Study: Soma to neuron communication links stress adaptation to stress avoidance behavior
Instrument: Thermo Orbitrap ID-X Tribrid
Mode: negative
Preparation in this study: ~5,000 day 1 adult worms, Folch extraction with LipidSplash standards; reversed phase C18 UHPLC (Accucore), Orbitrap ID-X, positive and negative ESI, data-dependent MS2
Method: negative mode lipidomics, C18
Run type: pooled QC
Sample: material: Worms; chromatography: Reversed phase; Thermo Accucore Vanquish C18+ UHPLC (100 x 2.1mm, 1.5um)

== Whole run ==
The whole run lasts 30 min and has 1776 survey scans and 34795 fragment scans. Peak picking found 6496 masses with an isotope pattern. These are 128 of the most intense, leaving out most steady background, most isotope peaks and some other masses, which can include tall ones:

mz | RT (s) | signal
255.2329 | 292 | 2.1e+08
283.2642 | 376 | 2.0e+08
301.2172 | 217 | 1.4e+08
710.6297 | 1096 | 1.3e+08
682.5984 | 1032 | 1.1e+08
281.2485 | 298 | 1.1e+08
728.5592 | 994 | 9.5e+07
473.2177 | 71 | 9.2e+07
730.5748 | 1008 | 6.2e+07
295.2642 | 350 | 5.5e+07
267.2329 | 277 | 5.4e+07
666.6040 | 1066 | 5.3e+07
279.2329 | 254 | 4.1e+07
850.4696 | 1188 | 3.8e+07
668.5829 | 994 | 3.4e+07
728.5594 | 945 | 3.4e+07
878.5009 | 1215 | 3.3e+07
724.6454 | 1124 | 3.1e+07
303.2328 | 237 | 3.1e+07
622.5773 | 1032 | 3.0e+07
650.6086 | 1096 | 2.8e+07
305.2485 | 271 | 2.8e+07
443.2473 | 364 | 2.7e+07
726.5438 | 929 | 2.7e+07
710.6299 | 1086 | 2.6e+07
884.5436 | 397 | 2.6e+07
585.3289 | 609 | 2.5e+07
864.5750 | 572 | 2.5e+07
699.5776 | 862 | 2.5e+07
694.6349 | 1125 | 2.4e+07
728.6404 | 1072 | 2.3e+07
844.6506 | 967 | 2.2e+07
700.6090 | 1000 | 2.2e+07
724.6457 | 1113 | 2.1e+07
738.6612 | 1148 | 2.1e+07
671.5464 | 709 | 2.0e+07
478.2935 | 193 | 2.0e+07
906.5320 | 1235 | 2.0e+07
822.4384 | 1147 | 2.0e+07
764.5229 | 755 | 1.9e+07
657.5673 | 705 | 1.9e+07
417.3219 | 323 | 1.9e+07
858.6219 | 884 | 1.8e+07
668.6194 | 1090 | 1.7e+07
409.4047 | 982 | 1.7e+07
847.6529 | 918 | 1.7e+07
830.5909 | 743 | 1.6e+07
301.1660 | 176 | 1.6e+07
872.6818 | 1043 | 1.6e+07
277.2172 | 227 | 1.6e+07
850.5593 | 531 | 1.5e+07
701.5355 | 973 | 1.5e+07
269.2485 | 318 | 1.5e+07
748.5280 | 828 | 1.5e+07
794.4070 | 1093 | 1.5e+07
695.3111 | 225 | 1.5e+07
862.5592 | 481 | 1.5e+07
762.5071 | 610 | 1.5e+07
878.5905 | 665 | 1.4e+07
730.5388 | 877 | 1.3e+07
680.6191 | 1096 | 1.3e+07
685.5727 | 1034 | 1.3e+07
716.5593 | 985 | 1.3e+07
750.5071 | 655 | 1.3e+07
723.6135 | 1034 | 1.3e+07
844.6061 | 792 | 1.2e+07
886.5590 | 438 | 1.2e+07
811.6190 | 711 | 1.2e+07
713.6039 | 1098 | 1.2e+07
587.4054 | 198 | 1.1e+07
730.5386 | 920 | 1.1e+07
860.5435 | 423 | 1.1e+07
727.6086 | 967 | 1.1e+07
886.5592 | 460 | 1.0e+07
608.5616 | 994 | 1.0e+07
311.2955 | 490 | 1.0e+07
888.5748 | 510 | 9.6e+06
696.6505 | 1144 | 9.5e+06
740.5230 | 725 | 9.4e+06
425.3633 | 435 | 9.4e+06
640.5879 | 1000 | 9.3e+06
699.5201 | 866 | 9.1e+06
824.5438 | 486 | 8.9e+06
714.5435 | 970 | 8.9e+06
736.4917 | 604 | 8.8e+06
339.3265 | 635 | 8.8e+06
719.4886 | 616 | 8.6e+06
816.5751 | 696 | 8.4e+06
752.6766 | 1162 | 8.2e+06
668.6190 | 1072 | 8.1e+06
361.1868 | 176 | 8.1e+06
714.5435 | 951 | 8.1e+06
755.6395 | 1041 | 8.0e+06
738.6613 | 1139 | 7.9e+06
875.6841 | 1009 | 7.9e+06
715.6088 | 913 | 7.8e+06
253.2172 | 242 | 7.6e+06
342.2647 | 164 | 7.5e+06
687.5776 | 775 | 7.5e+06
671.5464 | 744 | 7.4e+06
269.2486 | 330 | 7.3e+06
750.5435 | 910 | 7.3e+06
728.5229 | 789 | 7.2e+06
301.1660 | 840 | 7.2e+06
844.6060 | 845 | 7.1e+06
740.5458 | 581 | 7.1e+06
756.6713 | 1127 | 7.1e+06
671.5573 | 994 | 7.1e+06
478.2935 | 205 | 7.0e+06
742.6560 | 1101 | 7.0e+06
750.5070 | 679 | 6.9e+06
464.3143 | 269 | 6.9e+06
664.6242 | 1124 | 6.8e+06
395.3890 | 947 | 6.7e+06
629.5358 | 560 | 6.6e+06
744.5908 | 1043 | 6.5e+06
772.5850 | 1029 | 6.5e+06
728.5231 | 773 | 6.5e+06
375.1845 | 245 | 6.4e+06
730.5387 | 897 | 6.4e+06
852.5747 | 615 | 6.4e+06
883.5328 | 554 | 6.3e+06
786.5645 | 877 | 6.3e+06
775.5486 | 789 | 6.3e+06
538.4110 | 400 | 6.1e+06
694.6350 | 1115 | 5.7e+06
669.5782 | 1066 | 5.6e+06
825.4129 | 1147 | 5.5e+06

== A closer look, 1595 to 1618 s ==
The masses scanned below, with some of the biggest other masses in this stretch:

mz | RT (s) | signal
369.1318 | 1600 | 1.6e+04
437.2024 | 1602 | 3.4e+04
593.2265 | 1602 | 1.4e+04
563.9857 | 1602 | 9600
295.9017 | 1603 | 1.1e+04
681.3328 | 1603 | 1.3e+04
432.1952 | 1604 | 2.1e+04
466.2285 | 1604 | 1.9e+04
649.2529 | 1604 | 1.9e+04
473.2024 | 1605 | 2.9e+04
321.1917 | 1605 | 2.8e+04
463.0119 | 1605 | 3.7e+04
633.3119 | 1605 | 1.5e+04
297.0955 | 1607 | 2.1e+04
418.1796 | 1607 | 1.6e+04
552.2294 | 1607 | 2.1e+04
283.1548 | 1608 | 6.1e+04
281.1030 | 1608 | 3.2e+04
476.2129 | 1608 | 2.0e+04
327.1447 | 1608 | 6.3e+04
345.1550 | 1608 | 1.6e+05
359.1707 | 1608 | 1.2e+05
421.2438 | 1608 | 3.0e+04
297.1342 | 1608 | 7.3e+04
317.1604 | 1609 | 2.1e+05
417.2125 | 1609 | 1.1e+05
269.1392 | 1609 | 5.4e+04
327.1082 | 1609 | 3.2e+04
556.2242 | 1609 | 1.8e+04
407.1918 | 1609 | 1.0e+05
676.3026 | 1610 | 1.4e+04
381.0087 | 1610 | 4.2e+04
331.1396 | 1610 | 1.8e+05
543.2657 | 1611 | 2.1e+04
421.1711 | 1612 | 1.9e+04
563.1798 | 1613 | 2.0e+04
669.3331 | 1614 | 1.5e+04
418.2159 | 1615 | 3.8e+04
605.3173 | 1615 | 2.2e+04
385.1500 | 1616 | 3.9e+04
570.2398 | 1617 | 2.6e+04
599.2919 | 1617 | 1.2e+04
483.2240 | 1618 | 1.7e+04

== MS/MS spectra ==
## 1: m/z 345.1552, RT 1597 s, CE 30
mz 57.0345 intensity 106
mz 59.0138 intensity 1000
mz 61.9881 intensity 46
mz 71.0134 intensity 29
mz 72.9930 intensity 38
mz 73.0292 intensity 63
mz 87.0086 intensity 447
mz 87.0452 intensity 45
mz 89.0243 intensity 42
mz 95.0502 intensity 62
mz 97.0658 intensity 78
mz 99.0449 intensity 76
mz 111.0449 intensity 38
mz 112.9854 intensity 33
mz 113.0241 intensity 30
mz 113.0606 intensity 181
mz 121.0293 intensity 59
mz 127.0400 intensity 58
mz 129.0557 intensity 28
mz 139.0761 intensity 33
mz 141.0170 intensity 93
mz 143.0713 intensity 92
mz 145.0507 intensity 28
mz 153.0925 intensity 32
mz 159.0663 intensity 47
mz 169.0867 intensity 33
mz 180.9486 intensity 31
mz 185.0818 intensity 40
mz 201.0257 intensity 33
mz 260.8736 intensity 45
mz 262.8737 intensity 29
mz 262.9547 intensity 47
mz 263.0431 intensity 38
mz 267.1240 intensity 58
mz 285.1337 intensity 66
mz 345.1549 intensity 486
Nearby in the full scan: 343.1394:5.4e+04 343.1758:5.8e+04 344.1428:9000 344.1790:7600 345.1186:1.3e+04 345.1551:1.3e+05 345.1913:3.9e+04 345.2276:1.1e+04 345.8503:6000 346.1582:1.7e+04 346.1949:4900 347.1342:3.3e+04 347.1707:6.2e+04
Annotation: Ion formula C16H25O8-; adduct and structure open. Confidence 0.99.
Peaks:
- m/z 345.1549 precursor
- m/z 285.1337 C14H21O6- (C2H4O2 lost)
- m/z 267.1240 C14H19O5- (C2H6O3 lost)
- m/z 159.0663 C7H11O4- (C9H14O4 lost)
- m/z 143.0713 C7H11O3-
- m/z 127.0400 C6H7O3-
- m/z 121.0293 C7H5O2-
- m/z 113.0606 C6H9O2-
- m/z 99.0449 C5H7O2-
- m/z 97.0658 C6H9O-
- m/z 95.0502 C6H7O-
- m/z 89.0243 C3H5O3-
- m/z 87.0452 C4H7O2-
- m/z 87.0086 C3H3O3-
- m/z 73.0292 C3H5O2-
- m/z 59.0138 C2H3O2-
- m/z 57.0345 C3H5O-

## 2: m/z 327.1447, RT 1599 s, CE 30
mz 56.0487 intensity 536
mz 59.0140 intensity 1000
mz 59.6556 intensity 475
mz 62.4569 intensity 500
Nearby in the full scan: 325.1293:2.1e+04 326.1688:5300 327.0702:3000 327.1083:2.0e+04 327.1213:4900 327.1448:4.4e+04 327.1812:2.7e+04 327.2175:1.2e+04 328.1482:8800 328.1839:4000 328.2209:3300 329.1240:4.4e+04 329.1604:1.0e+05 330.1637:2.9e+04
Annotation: Ion formula C16H23O7-; adduct and structure open. Another ion of the same compound would help confirm this. The spectrum may be mixed.

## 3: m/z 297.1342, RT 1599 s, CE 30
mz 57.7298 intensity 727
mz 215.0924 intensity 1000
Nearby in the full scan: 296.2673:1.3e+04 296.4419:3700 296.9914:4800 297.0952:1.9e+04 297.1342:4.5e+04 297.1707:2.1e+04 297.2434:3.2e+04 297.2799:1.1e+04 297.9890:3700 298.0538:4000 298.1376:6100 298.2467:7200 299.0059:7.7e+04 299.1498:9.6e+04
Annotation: Ion formula probably C15H21O6-. This scan alone may not settle the call. Confidence 0.76. The spectrum may be mixed.
Peaks:
- m/z 215.0924 C10H15O5- (C5H6O lost)

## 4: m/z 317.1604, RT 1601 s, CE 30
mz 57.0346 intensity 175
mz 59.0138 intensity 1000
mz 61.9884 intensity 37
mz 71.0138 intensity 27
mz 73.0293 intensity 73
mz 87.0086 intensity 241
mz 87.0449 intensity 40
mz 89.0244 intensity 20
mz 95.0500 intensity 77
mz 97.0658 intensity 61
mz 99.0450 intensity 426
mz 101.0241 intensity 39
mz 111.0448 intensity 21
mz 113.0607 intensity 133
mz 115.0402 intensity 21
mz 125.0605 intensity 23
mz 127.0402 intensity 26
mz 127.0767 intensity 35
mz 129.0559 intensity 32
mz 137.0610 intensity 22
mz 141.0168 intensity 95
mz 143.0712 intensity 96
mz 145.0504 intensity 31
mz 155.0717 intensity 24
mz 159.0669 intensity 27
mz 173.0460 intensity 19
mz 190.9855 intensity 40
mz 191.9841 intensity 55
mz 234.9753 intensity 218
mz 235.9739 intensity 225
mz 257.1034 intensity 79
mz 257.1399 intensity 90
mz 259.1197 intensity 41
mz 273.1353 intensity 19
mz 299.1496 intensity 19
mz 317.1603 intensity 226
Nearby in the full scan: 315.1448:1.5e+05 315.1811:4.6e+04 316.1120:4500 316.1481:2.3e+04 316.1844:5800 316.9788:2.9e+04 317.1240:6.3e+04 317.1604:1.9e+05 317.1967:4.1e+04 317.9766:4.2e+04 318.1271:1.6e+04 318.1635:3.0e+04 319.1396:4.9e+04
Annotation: Ion formula probably C15H25O7-. Confidence 0.84.
Peaks:
- m/z 317.1603 precursor
- m/z 259.1197 C12H19O6- (C3H6O lost)
- m/z 257.1399 C13H21O5- (C2H4O2 lost)
- m/z 257.1034 C12H17O6- (C3H8O lost)
- m/z 143.0712 C7H11O3- (C8H14O4 lost)
- m/z 113.0607 C6H9O2-
- m/z 99.0450 C5H7O2-
- m/z 97.0658 C6H9O-
- m/z 95.0500 C6H7O-
- m/z 87.0449 C4H7O2-
- m/z 87.0086 C3H3O3-
- m/z 73.0293 C3H5O2-
- m/z 59.0138 C2H3O2-
- m/z 57.0346 C3H5O-

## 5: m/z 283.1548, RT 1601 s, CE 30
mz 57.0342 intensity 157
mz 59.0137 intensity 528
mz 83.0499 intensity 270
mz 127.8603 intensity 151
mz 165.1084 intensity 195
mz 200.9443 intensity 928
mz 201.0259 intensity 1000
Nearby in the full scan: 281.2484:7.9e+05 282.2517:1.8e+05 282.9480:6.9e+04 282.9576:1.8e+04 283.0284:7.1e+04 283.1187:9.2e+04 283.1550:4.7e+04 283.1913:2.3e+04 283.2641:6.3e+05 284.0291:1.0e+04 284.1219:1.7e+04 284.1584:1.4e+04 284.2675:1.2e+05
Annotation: Ion formula probably C15H23O5-. This scan alone may not settle the call. The spectrum may be mixed.

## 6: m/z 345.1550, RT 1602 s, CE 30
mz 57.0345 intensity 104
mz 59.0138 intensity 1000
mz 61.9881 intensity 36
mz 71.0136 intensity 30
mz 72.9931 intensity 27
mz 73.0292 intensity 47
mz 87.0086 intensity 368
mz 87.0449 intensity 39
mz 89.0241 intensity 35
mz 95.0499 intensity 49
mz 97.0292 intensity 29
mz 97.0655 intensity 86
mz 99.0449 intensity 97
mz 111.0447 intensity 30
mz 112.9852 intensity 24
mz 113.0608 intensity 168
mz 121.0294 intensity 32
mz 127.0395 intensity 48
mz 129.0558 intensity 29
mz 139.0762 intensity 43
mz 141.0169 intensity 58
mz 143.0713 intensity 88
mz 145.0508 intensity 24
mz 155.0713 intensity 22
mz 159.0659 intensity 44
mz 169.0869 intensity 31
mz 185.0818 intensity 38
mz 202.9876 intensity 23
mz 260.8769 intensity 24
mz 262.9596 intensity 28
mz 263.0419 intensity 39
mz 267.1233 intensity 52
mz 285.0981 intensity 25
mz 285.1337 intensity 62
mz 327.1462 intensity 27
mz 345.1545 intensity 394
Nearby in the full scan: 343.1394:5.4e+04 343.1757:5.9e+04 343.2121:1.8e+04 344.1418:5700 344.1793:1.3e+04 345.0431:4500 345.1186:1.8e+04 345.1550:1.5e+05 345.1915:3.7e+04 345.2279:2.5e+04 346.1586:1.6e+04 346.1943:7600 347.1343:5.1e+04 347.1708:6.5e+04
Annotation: Ion formula C16H25O8-; adduct and structure open. Confidence 0.99.
Peaks:
- m/z 345.1545 precursor
- m/z 285.1337 C14H21O6- (C2H4O2 lost)
- m/z 267.1233 C14H19O5- (C2H6O3 lost)
- m/z 159.0659 C7H11O4- (C9H14O4 lost)
- m/z 143.0713 C7H11O3-
- m/z 139.0762 C8H11O2-
- m/z 127.0395 C6H7O3-
- m/z 113.0608 C6H9O2-
- m/z 99.0449 C5H7O2-
- m/z 97.0655 C6H9O-
- m/z 95.0499 C6H7O-
- m/z 87.0086 C3H3O3-
- m/z 73.0292 C3H5O2-
- m/z 59.0138 C2H3O2-
- m/z 57.0345 C3H5O-

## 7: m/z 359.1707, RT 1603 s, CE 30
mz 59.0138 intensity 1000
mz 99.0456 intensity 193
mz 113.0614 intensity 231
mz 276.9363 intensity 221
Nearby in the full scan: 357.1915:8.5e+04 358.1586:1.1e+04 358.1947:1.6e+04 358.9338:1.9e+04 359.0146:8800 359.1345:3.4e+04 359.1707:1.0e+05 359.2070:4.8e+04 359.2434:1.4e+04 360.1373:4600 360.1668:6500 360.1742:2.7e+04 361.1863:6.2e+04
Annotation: Ion formula C17H27O8-; adduct and structure open. Confidence 0.91.
Peaks:
- m/z 113.0614 C6H9O2-
- m/z 99.0456 C5H7O2-
- m/z 59.0138 C2H3O2-

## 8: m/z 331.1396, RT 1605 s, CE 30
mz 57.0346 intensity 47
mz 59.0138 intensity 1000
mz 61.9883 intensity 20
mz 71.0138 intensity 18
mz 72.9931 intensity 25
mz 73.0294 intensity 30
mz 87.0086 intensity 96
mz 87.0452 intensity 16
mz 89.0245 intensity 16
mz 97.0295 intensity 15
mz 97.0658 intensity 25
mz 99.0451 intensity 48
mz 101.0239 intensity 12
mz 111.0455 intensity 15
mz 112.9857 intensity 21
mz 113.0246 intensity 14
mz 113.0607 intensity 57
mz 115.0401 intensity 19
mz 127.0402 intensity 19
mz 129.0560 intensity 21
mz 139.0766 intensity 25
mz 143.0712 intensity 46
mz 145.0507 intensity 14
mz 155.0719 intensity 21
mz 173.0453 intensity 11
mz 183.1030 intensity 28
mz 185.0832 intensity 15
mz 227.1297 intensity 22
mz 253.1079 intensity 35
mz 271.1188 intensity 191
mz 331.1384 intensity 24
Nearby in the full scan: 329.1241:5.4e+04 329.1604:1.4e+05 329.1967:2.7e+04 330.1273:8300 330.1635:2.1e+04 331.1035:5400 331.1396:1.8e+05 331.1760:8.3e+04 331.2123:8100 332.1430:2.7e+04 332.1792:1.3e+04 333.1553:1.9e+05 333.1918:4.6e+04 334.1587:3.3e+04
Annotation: Ion formula C15H23O8-; adduct and structure open. Confidence 1.00.
Peaks:
- m/z 331.1384 precursor
- m/z 271.1188 C13H19O6- (C2H4O2 lost)
- m/z 143.0712 C7H11O3- (C8H12O5 lost)
- m/z 113.0607 C6H9O2-
- m/z 99.0451 C5H7O2-
- m/z 87.0086 C3H3O3-
- m/z 59.0138 C2H3O2-
- m/z 57.0346 C3H5O-

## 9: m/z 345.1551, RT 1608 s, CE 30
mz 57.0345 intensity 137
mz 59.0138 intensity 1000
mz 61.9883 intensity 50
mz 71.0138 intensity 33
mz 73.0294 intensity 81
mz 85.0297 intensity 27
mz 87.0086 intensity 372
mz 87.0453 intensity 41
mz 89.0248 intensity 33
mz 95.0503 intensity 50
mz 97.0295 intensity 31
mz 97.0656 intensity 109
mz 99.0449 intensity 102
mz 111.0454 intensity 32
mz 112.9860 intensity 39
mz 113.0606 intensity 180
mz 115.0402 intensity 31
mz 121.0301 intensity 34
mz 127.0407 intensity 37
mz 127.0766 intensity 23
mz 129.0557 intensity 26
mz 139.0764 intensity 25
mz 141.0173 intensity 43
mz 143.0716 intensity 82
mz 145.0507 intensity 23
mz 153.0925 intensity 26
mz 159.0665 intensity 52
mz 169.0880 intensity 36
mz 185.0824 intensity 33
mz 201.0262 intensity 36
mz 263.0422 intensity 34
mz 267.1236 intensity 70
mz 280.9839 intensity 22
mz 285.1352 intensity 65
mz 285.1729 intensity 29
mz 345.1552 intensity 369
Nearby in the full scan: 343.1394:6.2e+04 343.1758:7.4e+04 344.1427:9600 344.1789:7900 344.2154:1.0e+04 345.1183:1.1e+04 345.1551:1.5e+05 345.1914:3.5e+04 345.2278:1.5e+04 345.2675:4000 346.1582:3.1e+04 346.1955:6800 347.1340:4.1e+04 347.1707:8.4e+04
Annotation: Ion formula C16H25O8-; adduct and structure open. Confidence 0.99.
Peaks:
- m/z 345.1552 precursor
- m/z 285.1352 C14H21O6- (C2H4O2 lost)
- m/z 267.1236 C14H19O5- (C2H6O3 lost)
- m/z 159.0665 C7H11O4- (C9H14O4 lost)
- m/z 143.0716 C7H11O3-
- m/z 113.0606 C6H9O2-
- m/z 99.0449 C5H7O2-
- m/z 97.0656 C6H9O-
- m/z 95.0503 C6H7O-
- m/z 87.0453 C4H7O2-
- m/z 87.0086 C3H3O3-
- m/z 73.0294 C3H5O2-
- m/z 59.0138 C2H3O2-
- m/z 57.0345 C3H5O-

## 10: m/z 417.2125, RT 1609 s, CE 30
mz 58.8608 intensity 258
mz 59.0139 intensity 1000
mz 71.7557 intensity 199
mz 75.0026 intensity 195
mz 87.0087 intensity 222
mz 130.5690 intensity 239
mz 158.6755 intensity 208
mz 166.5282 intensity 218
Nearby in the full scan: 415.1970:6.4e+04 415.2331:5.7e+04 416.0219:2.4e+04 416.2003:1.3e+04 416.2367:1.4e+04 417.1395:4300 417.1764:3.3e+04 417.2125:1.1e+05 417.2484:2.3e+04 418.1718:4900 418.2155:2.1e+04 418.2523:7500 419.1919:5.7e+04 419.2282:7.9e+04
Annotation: Ion formula probably C20H33O9-. Some main peaks are unassigned, so the spectrum may be mixed.

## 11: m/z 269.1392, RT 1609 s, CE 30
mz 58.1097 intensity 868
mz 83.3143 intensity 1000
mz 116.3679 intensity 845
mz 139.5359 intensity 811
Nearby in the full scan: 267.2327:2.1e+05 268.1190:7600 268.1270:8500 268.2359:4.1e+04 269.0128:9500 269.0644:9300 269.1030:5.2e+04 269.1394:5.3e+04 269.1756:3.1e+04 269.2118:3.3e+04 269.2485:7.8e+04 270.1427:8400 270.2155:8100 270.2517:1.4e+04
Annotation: Ion formula probably C14H21O5-. This scan alone may not settle the call. The spectrum may be mixed.

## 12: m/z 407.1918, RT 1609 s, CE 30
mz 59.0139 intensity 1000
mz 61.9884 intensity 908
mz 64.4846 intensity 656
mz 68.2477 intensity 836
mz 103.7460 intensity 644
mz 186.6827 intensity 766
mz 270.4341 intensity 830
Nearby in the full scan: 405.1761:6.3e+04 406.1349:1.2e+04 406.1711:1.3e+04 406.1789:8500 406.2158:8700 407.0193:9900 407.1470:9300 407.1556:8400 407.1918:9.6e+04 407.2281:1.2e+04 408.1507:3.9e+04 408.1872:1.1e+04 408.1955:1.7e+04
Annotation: Ion formula C18H31O10-; adduct and structure open. Another ion of the same compound would help confirm this. Some main peaks are unassigned, so the spectrum may be mixed.

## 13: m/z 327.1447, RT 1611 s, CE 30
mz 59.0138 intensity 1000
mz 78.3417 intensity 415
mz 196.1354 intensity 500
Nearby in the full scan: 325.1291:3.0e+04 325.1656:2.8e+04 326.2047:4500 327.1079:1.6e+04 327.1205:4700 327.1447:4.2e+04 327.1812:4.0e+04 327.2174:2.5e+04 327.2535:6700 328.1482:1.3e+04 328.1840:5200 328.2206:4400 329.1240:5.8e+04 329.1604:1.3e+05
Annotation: Ion formula probably C16H23O7-. This scan alone may not settle the call. Confidence 0.86. The spectrum may be mixed.
Peaks:
- m/z 59.0138 C2H3O2-

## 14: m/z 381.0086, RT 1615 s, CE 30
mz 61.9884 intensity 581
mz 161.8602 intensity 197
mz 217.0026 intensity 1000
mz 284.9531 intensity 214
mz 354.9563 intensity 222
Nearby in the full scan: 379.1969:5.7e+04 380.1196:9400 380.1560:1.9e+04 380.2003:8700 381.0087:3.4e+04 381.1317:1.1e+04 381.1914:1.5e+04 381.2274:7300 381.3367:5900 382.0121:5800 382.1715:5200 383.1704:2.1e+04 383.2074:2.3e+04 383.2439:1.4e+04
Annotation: Formula candidates: C9H10N4O11P-, score 0.22. The spectrum may be mixed.

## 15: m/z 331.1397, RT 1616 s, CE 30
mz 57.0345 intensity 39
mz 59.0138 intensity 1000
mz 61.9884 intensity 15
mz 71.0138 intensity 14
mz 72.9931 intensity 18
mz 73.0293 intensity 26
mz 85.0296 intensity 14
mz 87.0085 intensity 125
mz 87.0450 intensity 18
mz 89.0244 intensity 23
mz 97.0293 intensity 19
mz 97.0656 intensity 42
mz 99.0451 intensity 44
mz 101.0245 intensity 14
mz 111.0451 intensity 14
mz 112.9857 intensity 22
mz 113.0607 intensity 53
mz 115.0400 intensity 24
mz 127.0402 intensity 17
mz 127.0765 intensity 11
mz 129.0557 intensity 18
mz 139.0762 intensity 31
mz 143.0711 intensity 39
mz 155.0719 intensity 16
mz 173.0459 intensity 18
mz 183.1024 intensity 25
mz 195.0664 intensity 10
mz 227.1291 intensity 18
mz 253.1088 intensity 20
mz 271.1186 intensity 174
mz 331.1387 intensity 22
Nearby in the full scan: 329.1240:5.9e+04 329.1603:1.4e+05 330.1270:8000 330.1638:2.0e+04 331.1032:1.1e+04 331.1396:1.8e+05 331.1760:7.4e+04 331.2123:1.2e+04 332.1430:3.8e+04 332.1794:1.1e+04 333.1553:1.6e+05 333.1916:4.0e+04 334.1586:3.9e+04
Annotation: Ion formula C15H23O8-; adduct and structure open. Confidence 1.00.
Peaks:
- m/z 331.1387 precursor
- m/z 271.1186 C13H19O6- (C2H4O2 lost)
- m/z 113.0607 C6H9O2-
- m/z 99.0451 C5H7O2-
- m/z 97.0656 C6H9O-
- m/z 87.0085 C3H3O3-
- m/z 59.0138 C2H3O2-

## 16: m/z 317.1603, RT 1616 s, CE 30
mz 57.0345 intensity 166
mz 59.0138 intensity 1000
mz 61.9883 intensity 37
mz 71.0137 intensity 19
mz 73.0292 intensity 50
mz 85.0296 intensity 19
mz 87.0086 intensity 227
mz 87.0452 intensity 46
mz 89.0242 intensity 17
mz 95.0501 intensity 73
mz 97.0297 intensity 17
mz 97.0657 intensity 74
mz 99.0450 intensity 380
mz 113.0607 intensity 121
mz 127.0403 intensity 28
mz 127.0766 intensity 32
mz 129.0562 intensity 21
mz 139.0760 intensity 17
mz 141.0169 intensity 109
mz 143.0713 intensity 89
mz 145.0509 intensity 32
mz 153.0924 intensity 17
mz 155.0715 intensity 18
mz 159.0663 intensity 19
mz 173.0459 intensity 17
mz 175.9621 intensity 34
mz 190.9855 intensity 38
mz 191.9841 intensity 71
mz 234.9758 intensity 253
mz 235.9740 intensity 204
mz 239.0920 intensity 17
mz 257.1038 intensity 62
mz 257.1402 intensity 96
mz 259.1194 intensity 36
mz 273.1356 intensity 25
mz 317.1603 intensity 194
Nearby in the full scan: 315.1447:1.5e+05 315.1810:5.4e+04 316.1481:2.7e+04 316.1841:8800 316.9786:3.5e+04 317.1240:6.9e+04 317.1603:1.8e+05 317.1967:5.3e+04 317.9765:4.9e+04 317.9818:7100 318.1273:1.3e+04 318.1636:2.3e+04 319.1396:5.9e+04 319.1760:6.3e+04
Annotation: Ion formula probably C15H25O7-. Confidence 0.84.
Peaks:
- m/z 317.1603 precursor
- m/z 257.1402 C13H21O5- (C2H4O2 lost)
- m/z 257.1038 C12H17O6- (C3H8O lost)
- m/z 143.0713 C7H11O3- (C8H14O4 lost)
- m/z 113.0607 C6H9O2-
- m/z 99.0450 C5H7O2-
- m/z 97.0657 C6H9O-
- m/z 95.0501 C6H7O-
- m/z 87.0452 C4H7O2-
- m/z 87.0086 C3H3O3-
- m/z 73.0292 C3H5O2-
- m/z 59.0138 C2H3O2-
- m/z 57.0345 C3H5O-

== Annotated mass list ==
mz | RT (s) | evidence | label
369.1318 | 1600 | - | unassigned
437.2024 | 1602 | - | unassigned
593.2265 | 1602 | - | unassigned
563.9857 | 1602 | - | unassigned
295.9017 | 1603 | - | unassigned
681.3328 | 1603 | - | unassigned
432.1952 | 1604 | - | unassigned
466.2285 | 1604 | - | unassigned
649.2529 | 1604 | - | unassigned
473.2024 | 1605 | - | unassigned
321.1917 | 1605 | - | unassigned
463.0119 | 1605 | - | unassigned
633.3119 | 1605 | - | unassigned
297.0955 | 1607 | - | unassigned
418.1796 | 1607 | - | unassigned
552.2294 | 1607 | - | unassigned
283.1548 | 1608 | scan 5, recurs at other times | tentatively C15H23O5- (the spectrum may be mixed) (perhaps background, or a peak's tail)
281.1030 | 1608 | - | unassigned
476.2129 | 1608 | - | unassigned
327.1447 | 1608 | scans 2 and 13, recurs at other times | probably C16H23O7- (the spectrum may be mixed) (perhaps background, or a peak's tail)
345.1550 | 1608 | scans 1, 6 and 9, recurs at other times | C16H25O8- (perhaps background, or a peak's tail)
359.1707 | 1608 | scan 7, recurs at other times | C17H27O8- (perhaps background, or a peak's tail)
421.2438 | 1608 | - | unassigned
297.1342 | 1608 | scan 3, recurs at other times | tentatively C15H21O6- (the spectrum may be mixed) (perhaps background, or a peak's tail)
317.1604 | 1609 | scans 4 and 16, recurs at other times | tentatively C15H25O7- (perhaps background, or a peak's tail)
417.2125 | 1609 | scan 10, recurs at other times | tentatively C20H33O9- (the spectrum may be mixed) (perhaps background, or a peak's tail)
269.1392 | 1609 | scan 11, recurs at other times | tentatively C14H21O5- (the spectrum may be mixed) (perhaps background, or a peak's tail)
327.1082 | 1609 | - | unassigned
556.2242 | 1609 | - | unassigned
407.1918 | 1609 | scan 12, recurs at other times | probably C18H31O10- (the spectrum may be mixed) (perhaps background, or a peak's tail)
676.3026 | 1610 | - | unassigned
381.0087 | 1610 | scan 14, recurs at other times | unassigned (perhaps background, or a peak's tail)
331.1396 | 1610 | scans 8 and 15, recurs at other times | C15H23O8- (perhaps background, or a peak's tail)
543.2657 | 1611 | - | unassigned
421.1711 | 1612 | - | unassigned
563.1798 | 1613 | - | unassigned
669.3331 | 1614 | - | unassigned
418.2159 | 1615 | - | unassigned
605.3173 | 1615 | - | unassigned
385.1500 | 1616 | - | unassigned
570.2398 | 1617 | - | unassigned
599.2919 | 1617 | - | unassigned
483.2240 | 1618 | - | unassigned